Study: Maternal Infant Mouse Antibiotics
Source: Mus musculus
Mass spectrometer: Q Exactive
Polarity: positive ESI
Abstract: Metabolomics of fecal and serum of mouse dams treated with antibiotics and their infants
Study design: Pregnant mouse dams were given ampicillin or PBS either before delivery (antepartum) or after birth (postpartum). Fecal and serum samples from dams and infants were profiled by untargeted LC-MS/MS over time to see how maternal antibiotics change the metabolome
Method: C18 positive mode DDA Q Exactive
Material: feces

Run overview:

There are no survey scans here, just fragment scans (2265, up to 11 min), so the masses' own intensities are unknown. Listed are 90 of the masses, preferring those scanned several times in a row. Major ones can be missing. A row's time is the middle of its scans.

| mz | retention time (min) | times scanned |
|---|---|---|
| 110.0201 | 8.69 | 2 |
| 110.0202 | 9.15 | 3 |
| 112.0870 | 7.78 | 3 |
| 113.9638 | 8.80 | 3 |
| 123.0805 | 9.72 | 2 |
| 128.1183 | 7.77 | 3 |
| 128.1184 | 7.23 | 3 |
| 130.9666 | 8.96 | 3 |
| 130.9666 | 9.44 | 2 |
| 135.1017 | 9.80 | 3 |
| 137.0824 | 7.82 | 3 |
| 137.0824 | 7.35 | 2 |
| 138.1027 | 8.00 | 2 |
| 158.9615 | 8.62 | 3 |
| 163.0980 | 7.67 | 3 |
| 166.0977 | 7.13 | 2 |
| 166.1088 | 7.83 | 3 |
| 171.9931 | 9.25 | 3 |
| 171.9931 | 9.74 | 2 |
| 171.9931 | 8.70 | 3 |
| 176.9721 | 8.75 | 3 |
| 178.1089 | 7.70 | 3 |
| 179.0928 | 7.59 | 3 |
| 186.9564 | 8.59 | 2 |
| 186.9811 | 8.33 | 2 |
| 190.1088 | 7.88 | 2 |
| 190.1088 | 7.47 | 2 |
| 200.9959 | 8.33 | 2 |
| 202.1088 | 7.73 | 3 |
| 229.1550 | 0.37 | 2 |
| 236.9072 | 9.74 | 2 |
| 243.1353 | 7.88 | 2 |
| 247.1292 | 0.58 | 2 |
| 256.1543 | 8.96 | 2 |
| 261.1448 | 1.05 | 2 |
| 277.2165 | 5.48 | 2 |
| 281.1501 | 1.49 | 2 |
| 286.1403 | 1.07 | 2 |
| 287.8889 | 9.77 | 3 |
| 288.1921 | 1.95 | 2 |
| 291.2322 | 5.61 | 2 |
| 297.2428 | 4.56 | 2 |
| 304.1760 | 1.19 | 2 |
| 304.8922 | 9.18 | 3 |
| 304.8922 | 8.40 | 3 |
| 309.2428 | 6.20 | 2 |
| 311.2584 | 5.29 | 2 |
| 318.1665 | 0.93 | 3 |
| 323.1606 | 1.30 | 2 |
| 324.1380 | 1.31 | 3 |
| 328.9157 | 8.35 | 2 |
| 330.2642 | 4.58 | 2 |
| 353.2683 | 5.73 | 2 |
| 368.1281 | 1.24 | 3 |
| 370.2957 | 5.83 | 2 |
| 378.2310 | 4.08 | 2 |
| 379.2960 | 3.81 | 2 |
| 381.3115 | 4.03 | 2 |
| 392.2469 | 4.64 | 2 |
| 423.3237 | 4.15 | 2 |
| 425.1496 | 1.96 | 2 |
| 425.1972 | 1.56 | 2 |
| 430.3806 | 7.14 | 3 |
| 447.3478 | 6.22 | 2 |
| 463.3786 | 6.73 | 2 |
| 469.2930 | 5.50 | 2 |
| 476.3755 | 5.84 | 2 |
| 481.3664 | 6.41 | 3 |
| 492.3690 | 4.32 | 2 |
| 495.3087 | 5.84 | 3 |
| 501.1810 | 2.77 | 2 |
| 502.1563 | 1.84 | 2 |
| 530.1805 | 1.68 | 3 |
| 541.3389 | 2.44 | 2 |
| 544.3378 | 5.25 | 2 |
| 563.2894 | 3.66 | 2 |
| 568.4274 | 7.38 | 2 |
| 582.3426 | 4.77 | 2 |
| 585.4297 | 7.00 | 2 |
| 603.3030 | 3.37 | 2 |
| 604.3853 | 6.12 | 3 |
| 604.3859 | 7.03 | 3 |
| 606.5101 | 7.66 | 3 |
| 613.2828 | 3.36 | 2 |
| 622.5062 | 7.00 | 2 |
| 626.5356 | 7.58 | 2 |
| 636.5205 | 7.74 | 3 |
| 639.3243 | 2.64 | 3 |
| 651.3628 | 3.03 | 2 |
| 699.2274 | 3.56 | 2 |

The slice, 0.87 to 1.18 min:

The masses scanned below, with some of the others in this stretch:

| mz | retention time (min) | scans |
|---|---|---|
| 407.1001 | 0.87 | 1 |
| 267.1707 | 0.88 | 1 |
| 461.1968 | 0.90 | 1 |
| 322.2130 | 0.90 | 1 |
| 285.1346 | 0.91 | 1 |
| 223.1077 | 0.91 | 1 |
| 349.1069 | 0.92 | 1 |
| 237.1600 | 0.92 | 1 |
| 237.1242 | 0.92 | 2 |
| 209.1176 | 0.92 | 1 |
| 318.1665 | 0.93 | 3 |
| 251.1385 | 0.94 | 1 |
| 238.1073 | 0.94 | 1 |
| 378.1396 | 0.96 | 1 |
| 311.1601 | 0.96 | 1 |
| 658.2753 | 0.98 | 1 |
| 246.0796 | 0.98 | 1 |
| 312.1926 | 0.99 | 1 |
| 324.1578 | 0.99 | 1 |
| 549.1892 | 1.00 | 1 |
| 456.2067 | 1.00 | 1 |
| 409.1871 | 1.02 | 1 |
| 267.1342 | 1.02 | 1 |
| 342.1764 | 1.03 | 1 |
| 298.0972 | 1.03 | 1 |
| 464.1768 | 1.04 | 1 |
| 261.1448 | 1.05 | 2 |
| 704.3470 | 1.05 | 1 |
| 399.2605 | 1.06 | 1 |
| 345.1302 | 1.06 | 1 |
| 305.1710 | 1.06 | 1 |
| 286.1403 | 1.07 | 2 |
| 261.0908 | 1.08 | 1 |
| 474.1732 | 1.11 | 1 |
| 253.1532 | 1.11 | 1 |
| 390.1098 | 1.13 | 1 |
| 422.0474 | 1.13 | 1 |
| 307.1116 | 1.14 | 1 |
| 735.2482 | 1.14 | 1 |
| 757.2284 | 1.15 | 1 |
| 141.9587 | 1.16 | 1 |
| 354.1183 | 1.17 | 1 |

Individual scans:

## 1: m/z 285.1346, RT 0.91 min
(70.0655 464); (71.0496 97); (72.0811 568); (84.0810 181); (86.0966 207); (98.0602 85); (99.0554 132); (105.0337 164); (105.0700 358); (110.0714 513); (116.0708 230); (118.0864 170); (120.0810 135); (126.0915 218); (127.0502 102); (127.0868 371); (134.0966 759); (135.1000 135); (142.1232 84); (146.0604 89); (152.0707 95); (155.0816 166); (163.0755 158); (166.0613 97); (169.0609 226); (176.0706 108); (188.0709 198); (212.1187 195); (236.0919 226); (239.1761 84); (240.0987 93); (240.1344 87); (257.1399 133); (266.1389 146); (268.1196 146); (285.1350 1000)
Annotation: Likely formula C15H16N4O2 ([M+H]+, ion C15H17N4O2+). Confidence 0.75.
Ranked candidates:
  0.45 CYCLO(-HIS-PHE), O=C1NC(Cc2cnc[nH]2)C(=O)NC1Cc1ccccc1 as [M+H]+
  0.07 Phe-his, NC(Cc1ccccc1)C(=O)NC(Cc1cnc[nH]1)C(=O)O as [M+H-H2O]+
  0.48 something else
Peaks:
  m/z 70.0655 C4H8N+
  m/z 71.0496 C4H7O+
  m/z 72.0811 C4H10N+
  m/z 84.0810 C5H10N+
  m/z 86.0966 C5H12N+
  m/z 98.0602 C5H8NO+
  m/z 99.0554 C4H7N2O+
  m/z 105.0337 C7H5O+
  m/z 105.0700 C8H9+
  m/z 110.0714 C5H8N3+
  m/z 116.0708 C5H10NO2+
  m/z 118.0864 C5H12NO2+
  m/z 120.0810 C8H10N+
  m/z 126.0915 C7H12NO+
  m/z 127.0502 C5H7N2O2+
  m/z 127.0868 C6H11N2O+
  m/z 134.0966 C9H12N+
  m/z 146.0604 C9H8NO+
  m/z 152.0707 C8H10NO2+
  m/z 155.0816 C7H11N2O2+
  m/z 163.0755 C10H11O2+
  m/z 166.0613 C7H8N3O2+
  m/z 176.0706 C10H10NO2+
  m/z 188.0709 C11H10NO2+
  m/z 212.1187 C13H14N3+
  m/z 257.1399 C14H17N4O+
  m/z 285.1350 precursor

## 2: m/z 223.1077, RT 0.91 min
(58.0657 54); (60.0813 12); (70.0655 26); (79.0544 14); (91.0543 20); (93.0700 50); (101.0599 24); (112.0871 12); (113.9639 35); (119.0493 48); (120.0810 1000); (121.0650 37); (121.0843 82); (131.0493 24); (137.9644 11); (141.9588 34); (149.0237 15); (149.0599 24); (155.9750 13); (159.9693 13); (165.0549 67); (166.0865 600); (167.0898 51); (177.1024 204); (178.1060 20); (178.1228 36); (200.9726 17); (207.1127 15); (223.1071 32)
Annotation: [M+H]+, C11H14N2O3, NCC(=O)NC(Cc1ccccc1)C(=O)O, Glycyl-L-phenylalanine [level 2].
Peaks:
  m/z 58.0657 C3H8N+
  m/z 60.0813 C3H10N+
  m/z 70.0655 C4H8N+
  m/z 79.0544 C6H7+ (piece *c1ccccc1)
  m/z 91.0543 C7H7+ benzyl/tropylium
  m/z 93.0700 C7H9+ (piece *Cc1ccccc1)
  m/z 101.0599 C5H9O2+
  m/z 119.0493 C8H7O+
  m/z 120.0810 C8H10N+ phenylalanine immonium
  m/z 121.0650 C8H9O+
  m/z 131.0493 C9H7O+
  m/z 149.0599 C9H9O2+ (piece *C(Cc1ccccc1)C(=O)O)
  m/z 165.0549 C9H9O3+
  m/z 166.0865 C9H12NO2+ (piece *NC(Cc1ccccc1)C(=O)O)
  m/z 177.1024 C10H13N2O+
  m/z 223.1071 precursor

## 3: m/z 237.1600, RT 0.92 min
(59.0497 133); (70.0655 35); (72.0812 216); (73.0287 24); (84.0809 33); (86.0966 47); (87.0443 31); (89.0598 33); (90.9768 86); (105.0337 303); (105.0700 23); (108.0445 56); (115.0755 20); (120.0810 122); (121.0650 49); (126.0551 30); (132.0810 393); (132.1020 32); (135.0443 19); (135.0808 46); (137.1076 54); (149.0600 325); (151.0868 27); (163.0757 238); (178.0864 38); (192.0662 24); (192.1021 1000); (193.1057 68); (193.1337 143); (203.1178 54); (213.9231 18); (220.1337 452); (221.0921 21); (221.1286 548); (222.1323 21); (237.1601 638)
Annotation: The ion is C13H21N2O2+. Confidence 0.99.
Peaks:
  m/z 59.0497 C3H7O+
  m/z 72.0812 C4H10N+
  m/z 86.0966 C5H12N+
  m/z 105.0337 C7H5O+
  m/z 108.0445 C6H6NO+
  m/z 120.0810 C8H10N+
  m/z 121.0650 C8H9O+
  m/z 132.0810 C9H10N+
  m/z 135.0808 C9H11O+
  m/z 137.1076 C8H13N2+
  m/z 149.0600 C9H9O2+
  m/z 163.0757 C10H11O2+
  m/z 192.1021 C11H14NO2+
  m/z 193.1337 C11H17N2O+
  m/z 203.1178 C12H15N2O+
  m/z 220.1337 C13H18NO2+
  m/z 221.1286 C12H17N2O2+
  m/z 237.1601 precursor

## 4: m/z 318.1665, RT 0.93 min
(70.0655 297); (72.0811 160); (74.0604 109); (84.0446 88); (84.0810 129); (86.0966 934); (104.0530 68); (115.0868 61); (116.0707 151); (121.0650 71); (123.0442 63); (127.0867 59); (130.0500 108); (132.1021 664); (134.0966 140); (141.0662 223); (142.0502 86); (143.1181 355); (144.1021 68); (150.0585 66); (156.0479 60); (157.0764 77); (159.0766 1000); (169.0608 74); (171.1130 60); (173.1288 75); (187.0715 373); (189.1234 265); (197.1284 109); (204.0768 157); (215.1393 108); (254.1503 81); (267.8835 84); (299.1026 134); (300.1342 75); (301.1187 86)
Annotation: Likely formula C13H23N3O6 ([M+H]+, ion C13H24N3O6+). Confidence 0.95.
Peaks:
  m/z 70.0655 C4H8N+
  m/z 72.0811 C4H10N+
  m/z 74.0604 C3H8NO+
  m/z 84.0446 C4H6NO+
  m/z 84.0810 C5H10N+
  m/z 86.0966 C5H12N+
  m/z 115.0868 C5H11N2O+
  m/z 116.0707 C5H10NO2+
  m/z 121.0650 C8H9O+
  m/z 123.0442 C7H7O2+
  m/z 127.0867 C6H11N2O+
  m/z 130.0500 C5H8NO3+
  m/z 132.1021 C6H14NO2+
  m/z 134.0966 C9H12N+
  m/z 141.0662 C6H9N2O2+
  m/z 142.0502 C6H8NO3+
  m/z 143.1181 C7H15N2O+
  m/z 144.1021 C7H14NO2+
  m/z 157.0764 C10H9N2+
  m/z 159.0766 C6H11N2O3+
  m/z 169.0608 C7H9N2O3+
  m/z 171.1130 C8H15N2O2+
  m/z 173.1288 C8H17N2O2+
  m/z 187.0715 C7H11N2O4+
  m/z 189.1234 C8H17N2O3+
  m/z 197.1284 C10H17N2O2+
  m/z 204.0768 C10H10N3O2+
  m/z 215.1393 C10H19N2O3+
  m/z 254.1503 C12H20N3O3+

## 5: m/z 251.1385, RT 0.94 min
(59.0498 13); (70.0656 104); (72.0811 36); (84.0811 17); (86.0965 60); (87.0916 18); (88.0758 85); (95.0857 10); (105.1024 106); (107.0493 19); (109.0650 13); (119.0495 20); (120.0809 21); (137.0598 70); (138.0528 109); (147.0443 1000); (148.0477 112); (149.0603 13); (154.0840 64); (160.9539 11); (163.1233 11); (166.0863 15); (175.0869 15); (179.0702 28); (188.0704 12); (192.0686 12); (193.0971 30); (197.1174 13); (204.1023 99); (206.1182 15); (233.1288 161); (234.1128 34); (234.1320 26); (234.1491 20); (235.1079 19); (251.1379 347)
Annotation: Likely formula C13H18N2O3 ([M+H]+, ion C13H19N2O3+). Confidence 0.96. Class: Cinnamic acids and derivatives.
Ranked candidates for C13H18N2O3 [M+H]+:
  0.33 1-Coumaroyl-2-hydroxyputrescine, NCCC(O)CNC(=O)C=Cc1ccc(O)cc1
  0.67 something else
Peaks:
  m/z 70.0656 C4H8N+
  m/z 86.0965 C5H12N+
  m/z 88.0758 C4H10NO+
  m/z 105.1024 C4H13N2O+
  m/z 137.0598 C8H9O2+
  m/z 147.0443 C9H7O2+
  m/z 204.1023 C12H14NO2+
  m/z 233.1288 C13H17N2O2+
  m/z 251.1379 precursor

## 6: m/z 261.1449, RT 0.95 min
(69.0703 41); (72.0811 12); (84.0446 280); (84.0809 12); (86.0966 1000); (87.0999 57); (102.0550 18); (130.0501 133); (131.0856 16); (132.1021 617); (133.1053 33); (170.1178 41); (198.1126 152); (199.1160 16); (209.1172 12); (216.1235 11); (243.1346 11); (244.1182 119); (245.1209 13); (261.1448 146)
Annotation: C11H20N2O5, seen as [M+H]+. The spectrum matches gamma-Glutamylleucine, CC(C)CC(N=C(O)CCC(N)C(=O)O)C(=O)O (MSI level 2). A positional isomer or stereoisomer could give the same spectrum.
Peaks:
  m/z 84.0446 C4H6NO+
  m/z 86.0966 C5H12N+
  m/z 102.0550 C4H8NO2+
  m/z 130.0501 C5H8NO3+
  m/z 132.1021 C6H14NO2+
  m/z 170.1178 C9H16NO2+
  m/z 198.1126 C10H16NO3+
  m/z 243.1346 C11H19N2O4+
  m/z 244.1182 C11H18NO5+
  m/z 261.1448 precursor

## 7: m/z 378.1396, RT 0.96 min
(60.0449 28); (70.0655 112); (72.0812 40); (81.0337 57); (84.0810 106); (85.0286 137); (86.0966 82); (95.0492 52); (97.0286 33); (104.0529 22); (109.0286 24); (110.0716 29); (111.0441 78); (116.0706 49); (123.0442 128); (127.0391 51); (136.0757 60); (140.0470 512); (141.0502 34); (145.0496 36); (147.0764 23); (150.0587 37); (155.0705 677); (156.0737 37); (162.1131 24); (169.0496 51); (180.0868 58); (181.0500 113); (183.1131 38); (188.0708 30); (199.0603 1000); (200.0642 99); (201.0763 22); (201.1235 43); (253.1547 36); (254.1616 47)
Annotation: The ion is C15H24NO10+. Confidence 1.00. Class: Tannins.
Peaks:
  m/z 81.0337 C5H5O+
  m/z 85.0286 C4H5O2+
  m/z 95.0492 C6H7O+
  m/z 111.0441 C6H7O2+
  m/z 123.0442 C7H7O2+
  m/z 127.0391 C6H7O3+
  m/z 140.0470 C7H8O3+•
  m/z 155.0705 C8H11O3+
  m/z 169.0496 C8H9O4+
  m/z 180.0868 C6H14NO5+
  m/z 181.0500 C9H9O4+
  m/z 199.0603 C9H11O5+

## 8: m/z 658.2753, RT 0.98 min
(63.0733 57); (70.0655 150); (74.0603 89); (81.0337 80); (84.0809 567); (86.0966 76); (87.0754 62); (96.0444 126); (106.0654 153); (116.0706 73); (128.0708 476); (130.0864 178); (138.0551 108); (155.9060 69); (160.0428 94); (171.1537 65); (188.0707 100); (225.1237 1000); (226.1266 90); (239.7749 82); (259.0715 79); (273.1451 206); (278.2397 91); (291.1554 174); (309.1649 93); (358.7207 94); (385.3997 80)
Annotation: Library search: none. Formula: undetermined. Low-mass fragments fit 138.0551 C7H8NO2+, 130.0864 C6H12NO2+, 128.0708 C6H10NO2+, 116.0706 C5H10NO2+, 106.0654 C7H8N+, 96.0444 C5H6NO+, 86.0966 C5H12N+, 84.0809 C5H10N+, 81.0337 C5H5O+, 74.0603 C3H8NO+, 70.0655 C4H8N+. Commonly read as 84.0809 (lysine or pipecolate immonium), though other structures fit.

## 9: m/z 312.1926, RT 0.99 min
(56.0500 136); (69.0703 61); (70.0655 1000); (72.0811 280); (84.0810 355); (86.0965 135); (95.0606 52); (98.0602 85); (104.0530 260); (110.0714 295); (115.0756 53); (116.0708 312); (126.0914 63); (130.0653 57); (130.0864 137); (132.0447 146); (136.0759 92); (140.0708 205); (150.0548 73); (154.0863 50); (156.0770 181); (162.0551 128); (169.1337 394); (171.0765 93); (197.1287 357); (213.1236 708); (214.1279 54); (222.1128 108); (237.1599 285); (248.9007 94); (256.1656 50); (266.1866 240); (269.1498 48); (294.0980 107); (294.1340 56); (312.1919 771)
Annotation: Tentatively Val-pro-pro, CC(C)C(N)C(=O)N1CCCC1C(=O)N1CCCC1C(=O)O or a related isomer (C15H25N3O4, [M+H]+). Confidence 0.69. Class: Polypeptides.
Peaks:
  m/z 56.0500 C3H6N+
  m/z 69.0703 C5H9+
  m/z 70.0655 C4H8N+
  m/z 72.0811 C4H10N+
  m/z 84.0810 C5H10N+
  m/z 86.0965 C5H12N+
  m/z 95.0606 C5H7N2+
  m/z 98.0602 C5H8NO+
  m/z 110.0714 C5H8N3+
  m/z 115.0756 C6H11O2+
  m/z 116.0708 C5H10NO2+
  m/z 126.0914 C7H12NO+
  m/z 130.0653 C9H8N+
  m/z 130.0864 C6H12NO2+
  m/z 132.0447 C8H6NO+
  m/z 136.0759 C8H10NO+
  m/z 140.0708 C7H10NO2+
  m/z 150.0548 C8H8NO2+
  m/z 154.0863 C8H12NO2+
  m/z 156.0770 C6H10N3O2+
  m/z 162.0551 C9H8NO2+
  m/z 169.1337 C9H17N2O+
  m/z 171.0765 C7H11N2O3+
  m/z 197.1287 C10H17N2O2+
  m/z 213.1236 C10H17N2O3+
  m/z 222.1128 C12H16NO3+
  m/z 237.1599 C13H21N2O2+
  m/z 256.1656 C12H22N3O3+
  m/z 266.1866 C14H24N3O2+
  m/z 269.1498 C13H21N2O4+
  m/z 312.1919 precursor

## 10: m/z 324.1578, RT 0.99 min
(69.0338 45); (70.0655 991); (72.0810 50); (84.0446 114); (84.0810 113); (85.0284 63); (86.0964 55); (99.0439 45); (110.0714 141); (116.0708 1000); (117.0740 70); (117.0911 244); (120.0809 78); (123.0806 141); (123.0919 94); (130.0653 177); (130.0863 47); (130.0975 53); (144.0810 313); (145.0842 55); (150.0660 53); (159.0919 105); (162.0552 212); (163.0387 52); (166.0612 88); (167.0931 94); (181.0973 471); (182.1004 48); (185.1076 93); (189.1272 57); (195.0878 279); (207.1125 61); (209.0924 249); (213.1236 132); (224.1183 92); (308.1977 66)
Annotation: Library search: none. Formula: undetermined. Low-mass fragments fit 167.0931 C7H11N4O+, 159.0919 C10H11N2+, 150.0660 C7H8N3O+, 144.0810 C10H10N+, 130.0975 C5H12N3O+, 130.0653 C9H8N+, 123.0919 C7H11N2+, 123.0806 C8H11O+, 120.0809 C8H10N+, 117.0911 C6H13O2+, 116.0708 C5H10NO2+, 110.0714 C5H8N3+, 86.0964 C5H12N+, 85.0284 C4H5O2+, 84.0810 C5H10N+, 84.0446 C4H6NO+, 70.0655 C4H8N+. Commonly read as 130.0653 (indole methylene), 70.0655 (proline immonium), though other structures fit.

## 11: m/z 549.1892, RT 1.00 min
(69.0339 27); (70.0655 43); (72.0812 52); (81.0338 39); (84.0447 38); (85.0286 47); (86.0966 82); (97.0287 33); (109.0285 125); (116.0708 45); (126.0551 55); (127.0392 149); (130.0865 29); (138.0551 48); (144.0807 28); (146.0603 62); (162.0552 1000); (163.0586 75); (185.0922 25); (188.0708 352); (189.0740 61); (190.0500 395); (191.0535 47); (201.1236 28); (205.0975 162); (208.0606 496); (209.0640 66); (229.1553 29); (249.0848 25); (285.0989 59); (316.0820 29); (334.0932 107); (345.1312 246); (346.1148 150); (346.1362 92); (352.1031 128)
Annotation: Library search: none. Formula: undetermined. Low-mass fragments fit 127.0392 C6H7O3+, 126.0551 C6H8NO2+, 109.0285 C6H5O2+, 86.0966 C5H12N+, 72.0812 C4H10N+.

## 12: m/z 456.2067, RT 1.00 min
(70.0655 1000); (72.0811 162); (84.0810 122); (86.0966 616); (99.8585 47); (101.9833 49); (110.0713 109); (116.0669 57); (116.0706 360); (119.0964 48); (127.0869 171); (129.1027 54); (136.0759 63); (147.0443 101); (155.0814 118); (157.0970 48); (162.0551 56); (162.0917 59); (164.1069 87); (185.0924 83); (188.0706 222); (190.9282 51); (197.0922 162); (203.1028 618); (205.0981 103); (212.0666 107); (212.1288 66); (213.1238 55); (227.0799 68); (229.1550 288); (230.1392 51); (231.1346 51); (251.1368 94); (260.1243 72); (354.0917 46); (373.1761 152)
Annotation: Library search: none. Formula: undetermined. Low-mass fragments fit 164.1069 C10H14NO+, 155.0814 C7H11N2O2+, 136.0759 C8H10NO+, 129.1027 C6H13N2O+, 127.0869 C6H11N2O+, 116.0706 C5H10NO2+, 110.0713 C5H8N3+, 86.0966 C5H12N+, 84.0810 C5H10N+, 72.0811 C4H10N+, 70.0655 C4H8N+. Commonly read as 86.0966 (leucine or isoleucine immonium), 70.0655 (proline immonium), though other structures fit.

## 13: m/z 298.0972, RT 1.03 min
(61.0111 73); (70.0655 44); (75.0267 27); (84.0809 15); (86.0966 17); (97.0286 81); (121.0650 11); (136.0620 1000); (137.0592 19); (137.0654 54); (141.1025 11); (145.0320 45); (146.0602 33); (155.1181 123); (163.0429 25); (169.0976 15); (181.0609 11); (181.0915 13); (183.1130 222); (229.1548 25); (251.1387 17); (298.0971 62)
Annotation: Formula C11H15N5O3S, ion [M+H]+. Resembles 5'-methylthioadenosine (CSCC1OC(n2cnc3c(N)ncnc32)C(O)C1O) but not peak for peak; possibly an isomer.
Peaks:
  m/z 61.0111 C2H5S+
  m/z 75.0267 C3H7S+
  m/z 97.0286 C5H5O2+
  m/z 136.0620 C5H6N5+
  m/z 145.0320 C6H9O2S+
  m/z 163.0429 C6H11O3S+
  m/z 298.0971 precursor

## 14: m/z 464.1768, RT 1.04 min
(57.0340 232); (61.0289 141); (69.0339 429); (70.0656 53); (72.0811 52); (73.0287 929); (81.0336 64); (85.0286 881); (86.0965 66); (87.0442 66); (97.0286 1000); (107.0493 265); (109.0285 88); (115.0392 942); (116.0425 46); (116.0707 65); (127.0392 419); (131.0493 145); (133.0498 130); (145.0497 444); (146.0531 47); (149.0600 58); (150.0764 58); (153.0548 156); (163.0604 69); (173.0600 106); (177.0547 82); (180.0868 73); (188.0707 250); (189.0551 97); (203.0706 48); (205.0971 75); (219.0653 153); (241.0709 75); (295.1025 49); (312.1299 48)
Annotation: The ion is C19H30NO12+. Confidence 1.00. Class: Organooxygen compounds.
Peaks:
  m/z 57.0340 C3H5O+
  m/z 61.0289 C2H5O2+
  m/z 69.0339 C4H5O+
  m/z 73.0287 C3H5O2+
  m/z 81.0336 C5H5O+
  m/z 85.0286 C4H5O2+
  m/z 87.0442 C4H7O2+
  m/z 97.0286 C5H5O2+
  m/z 107.0493 C7H7O+
  m/z 109.0285 C6H5O2+
  m/z 115.0392 C5H7O3+
  m/z 127.0392 C6H7O3+
  m/z 131.0493 C9H7O+
  m/z 133.0498 C5H9O4+
  m/z 145.0497 C6H9O4+
  m/z 149.0600 C9H9O2+
  m/z 150.0764 C5H12NO4+
  m/z 153.0548 C8H9O3+
  m/z 163.0604 C6H11O5+
  m/z 173.0600 C11H9O2+
  m/z 177.0547 C10H9O3+
  m/z 180.0868 C6H14NO5+
  m/z 188.0707 C11H10NO2+
  m/z 189.0551 C11H9O3+
  m/z 203.0706 C12H11O3+
  m/z 219.0653 C12H11O4+
  m/z 241.0709 C11H13O6+
  m/z 295.1025 C11H19O9+
  m/z 312.1299 C11H22NO9+

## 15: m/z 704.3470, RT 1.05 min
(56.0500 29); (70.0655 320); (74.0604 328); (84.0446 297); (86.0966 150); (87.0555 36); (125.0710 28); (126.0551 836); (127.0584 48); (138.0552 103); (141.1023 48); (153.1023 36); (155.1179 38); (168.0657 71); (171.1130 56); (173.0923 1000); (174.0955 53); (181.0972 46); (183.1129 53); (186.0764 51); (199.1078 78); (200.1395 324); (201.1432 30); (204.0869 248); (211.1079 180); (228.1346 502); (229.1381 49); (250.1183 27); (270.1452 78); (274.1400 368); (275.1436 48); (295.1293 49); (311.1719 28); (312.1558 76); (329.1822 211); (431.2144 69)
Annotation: Likely formula C29H49N7O13 ([M+H]+, ion C29H50N7O13+). Confidence 0.93. Class: Carboxylic acids and derivatives.
Peaks:
  m/z 70.0655 C4H8N+
  m/z 74.0604 C3H8NO+
  m/z 84.0446 C4H6NO+
  m/z 86.0966 C5H12N+
  m/z 126.0551 C6H8NO2+
  m/z 138.0552 C7H8NO2+
  m/z 141.1023 C7H13N2O+
  m/z 168.0657 C8H10NO3+
  m/z 171.1130 C8H15N2O2+
  m/z 173.0923 C7H13N2O3+
  m/z 181.0972 C9H13N2O2+
  m/z 183.1129 C9H15N2O2+
  m/z 186.0764 C8H12NO4+
  m/z 199.1078 C9H15N2O3+
  m/z 200.1395 C9H18N3O2+
  m/z 204.0869 C8H14NO5+
  m/z 211.1079 C10H15N2O3+
  m/z 228.1346 C10H18N3O3+
  m/z 270.1452 C12H20N3O4+
  m/z 274.1400 C11H20N3O5+
  m/z 295.1293 C14H19N2O5+
  m/z 312.1558 C14H22N3O5+
  m/z 329.1822 C14H25N4O5+
  m/z 431.2144 C18H31N4O8+

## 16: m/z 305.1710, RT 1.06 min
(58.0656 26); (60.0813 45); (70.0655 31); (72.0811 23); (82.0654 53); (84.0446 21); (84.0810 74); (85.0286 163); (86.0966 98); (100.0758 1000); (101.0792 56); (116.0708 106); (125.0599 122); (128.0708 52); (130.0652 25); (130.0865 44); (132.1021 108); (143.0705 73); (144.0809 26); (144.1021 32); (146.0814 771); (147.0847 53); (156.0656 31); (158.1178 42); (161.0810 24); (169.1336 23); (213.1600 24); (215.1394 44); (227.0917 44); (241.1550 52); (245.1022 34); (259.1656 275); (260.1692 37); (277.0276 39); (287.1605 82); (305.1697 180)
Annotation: Likely formula C13H24N2O6 ([M+H]+, ion C13H25N2O6+). Confidence 1.00. Class: Carboxylic acids and derivatives.
Peaks:
  m/z 60.0813 C3H10N+
  m/z 82.0654 C5H8N+
  m/z 84.0810 C5H10N+
  m/z 85.0286 C4H5O2+
  m/z 86.0966 C5H12N+
  m/z 100.0758 C5H10NO+
  m/z 116.0708 C5H10NO2+
  m/z 125.0599 C7H9O2+
  m/z 128.0708 C6H10NO2+
  m/z 130.0865 C6H12NO2+
  m/z 132.1021 C6H14NO2+
  m/z 143.0705 C7H11O3+
  m/z 146.0814 C6H12NO3+
  m/z 158.1178 C8H16NO2+
  m/z 215.1394 C10H19N2O3+
  m/z 227.0917 C11H15O5+
  m/z 241.1550 C12H21N2O3+
  m/z 259.1656 C12H23N2O4+
  m/z 287.1605 C13H23N2O5+
  m/z 305.1697 precursor

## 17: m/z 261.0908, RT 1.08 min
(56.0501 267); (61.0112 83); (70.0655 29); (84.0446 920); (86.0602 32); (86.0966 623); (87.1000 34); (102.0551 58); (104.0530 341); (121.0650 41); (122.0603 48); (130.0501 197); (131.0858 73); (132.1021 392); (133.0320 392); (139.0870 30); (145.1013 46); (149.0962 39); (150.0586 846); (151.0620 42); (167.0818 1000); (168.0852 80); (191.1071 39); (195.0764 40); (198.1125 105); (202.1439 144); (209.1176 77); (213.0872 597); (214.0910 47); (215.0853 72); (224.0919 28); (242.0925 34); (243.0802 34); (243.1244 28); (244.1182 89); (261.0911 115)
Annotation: Likely formula C10H16N2O4S ([M+H]+, ion C10H17N2O4S+). Confidence 0.83. Class: Carboxylic acids and derivatives.
Peaks:
  m/z 56.0501 C3H6N+
  m/z 61.0112 C2H5S+
  m/z 84.0446 C4H6NO+
  m/z 86.0966 C5H12N+
  m/z 102.0551 C4H8NO2+
  m/z 104.0530 C4H10NS+
  m/z 121.0650 C8H9O+
  m/z 122.0603 C7H8NO+
  m/z 130.0501 C5H8NO3+
  m/z 131.0858 C10H11+
  m/z 132.1021 C6H14NO2+
  m/z 133.0320 C5H9O2S+
  m/z 150.0586 C5H12NO2S+
  m/z 167.0818 C8H11N2O2+
  m/z 198.1125 C10H16NO3+
  m/z 213.0872 C9H13N2O4+
  m/z 215.0853 C9H15N2O2S+
  m/z 261.0911 precursor

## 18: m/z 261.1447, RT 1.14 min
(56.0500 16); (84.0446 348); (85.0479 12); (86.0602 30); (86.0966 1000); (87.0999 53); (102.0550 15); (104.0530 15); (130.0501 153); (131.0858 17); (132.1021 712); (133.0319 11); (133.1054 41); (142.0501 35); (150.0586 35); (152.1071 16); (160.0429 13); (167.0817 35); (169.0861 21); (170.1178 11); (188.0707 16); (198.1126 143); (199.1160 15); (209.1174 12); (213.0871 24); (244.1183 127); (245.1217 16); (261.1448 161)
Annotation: [M+H]+ of gamma-Glutamylleucine (C11H20N2O5); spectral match. C(=O)(O)C(N)CCC(O)=NC(CC(C)C)C(=O)O Isomers are not excluded.
Peaks:
  m/z 56.0500 C3H6N+
  m/z 84.0446 C4H6NO+
  m/z 86.0602 C4H8NO+
  m/z 86.0966 C5H12N+
  m/z 102.0550 C4H8NO2+
  m/z 130.0501 C5H8NO3+
  m/z 132.1021 C6H14NO2+
  m/z 142.0501 C6H8NO3+
  m/z 152.1071 C9H14NO+
  m/z 169.0861 C9H13O3+
  m/z 170.1178 C9H16NO2+
  m/z 198.1126 C10H16NO3+
  m/z 244.1183 C11H18NO5+
  m/z 261.1448 precursor

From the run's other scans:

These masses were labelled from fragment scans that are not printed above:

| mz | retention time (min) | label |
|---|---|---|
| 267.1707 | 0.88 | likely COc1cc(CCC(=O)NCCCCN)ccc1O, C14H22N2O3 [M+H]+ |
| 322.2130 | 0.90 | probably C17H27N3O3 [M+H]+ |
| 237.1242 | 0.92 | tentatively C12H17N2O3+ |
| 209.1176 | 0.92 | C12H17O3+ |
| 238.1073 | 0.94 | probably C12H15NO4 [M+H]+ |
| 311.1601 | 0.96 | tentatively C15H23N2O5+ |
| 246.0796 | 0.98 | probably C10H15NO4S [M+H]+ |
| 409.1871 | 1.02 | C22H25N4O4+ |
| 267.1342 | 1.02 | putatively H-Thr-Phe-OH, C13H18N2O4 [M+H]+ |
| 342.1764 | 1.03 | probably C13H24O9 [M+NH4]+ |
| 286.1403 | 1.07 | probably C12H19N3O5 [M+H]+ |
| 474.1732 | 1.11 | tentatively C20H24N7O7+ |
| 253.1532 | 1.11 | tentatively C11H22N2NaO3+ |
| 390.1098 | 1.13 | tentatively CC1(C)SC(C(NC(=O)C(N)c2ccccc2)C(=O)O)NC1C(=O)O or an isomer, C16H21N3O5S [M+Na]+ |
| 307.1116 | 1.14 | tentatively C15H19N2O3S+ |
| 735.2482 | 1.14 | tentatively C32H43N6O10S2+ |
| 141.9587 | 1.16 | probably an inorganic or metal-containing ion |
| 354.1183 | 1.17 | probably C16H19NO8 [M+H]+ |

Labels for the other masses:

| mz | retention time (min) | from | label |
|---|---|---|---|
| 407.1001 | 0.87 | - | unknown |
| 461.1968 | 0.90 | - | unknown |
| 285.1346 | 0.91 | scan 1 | probably C15H16N4O2 [M+H]+ |
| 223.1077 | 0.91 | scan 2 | putatively Glycyl-L-phenylalanine, C11H14N2O3 [M+H]+ |
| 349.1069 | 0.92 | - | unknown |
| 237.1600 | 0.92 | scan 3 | C13H21N2O2+ |
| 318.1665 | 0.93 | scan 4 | probably C13H23N3O6 [M+H]+ |
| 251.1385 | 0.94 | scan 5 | probably C13H18N2O3 [M+H]+ |
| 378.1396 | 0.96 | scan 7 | C15H24NO10+ |
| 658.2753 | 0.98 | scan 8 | unknown |
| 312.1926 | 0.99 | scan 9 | tentatively Val-pro-pro or an isomer, C15H25N3O4 [M+H]+ |
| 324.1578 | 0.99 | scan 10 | unknown |
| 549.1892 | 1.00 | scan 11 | unknown |
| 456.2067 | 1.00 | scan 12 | unknown |
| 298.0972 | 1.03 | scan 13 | tentatively 5'-methylthioadenosine or an isomer, C11H15N5O3S [M+H]+ |
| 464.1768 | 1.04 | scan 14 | C19H30NO12+ |
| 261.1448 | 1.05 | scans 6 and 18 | putatively gamma-Glutamylleucine or an isomer, C11H20N2O5 [M+H]+ |
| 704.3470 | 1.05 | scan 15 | probably C29H49N7O13 [M+H]+ |
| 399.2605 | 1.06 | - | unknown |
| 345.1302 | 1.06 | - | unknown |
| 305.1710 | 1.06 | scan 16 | probably C13H24N2O6 [M+H]+ |
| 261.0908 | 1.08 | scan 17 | probably C10H16N2O4S [M+H]+ |
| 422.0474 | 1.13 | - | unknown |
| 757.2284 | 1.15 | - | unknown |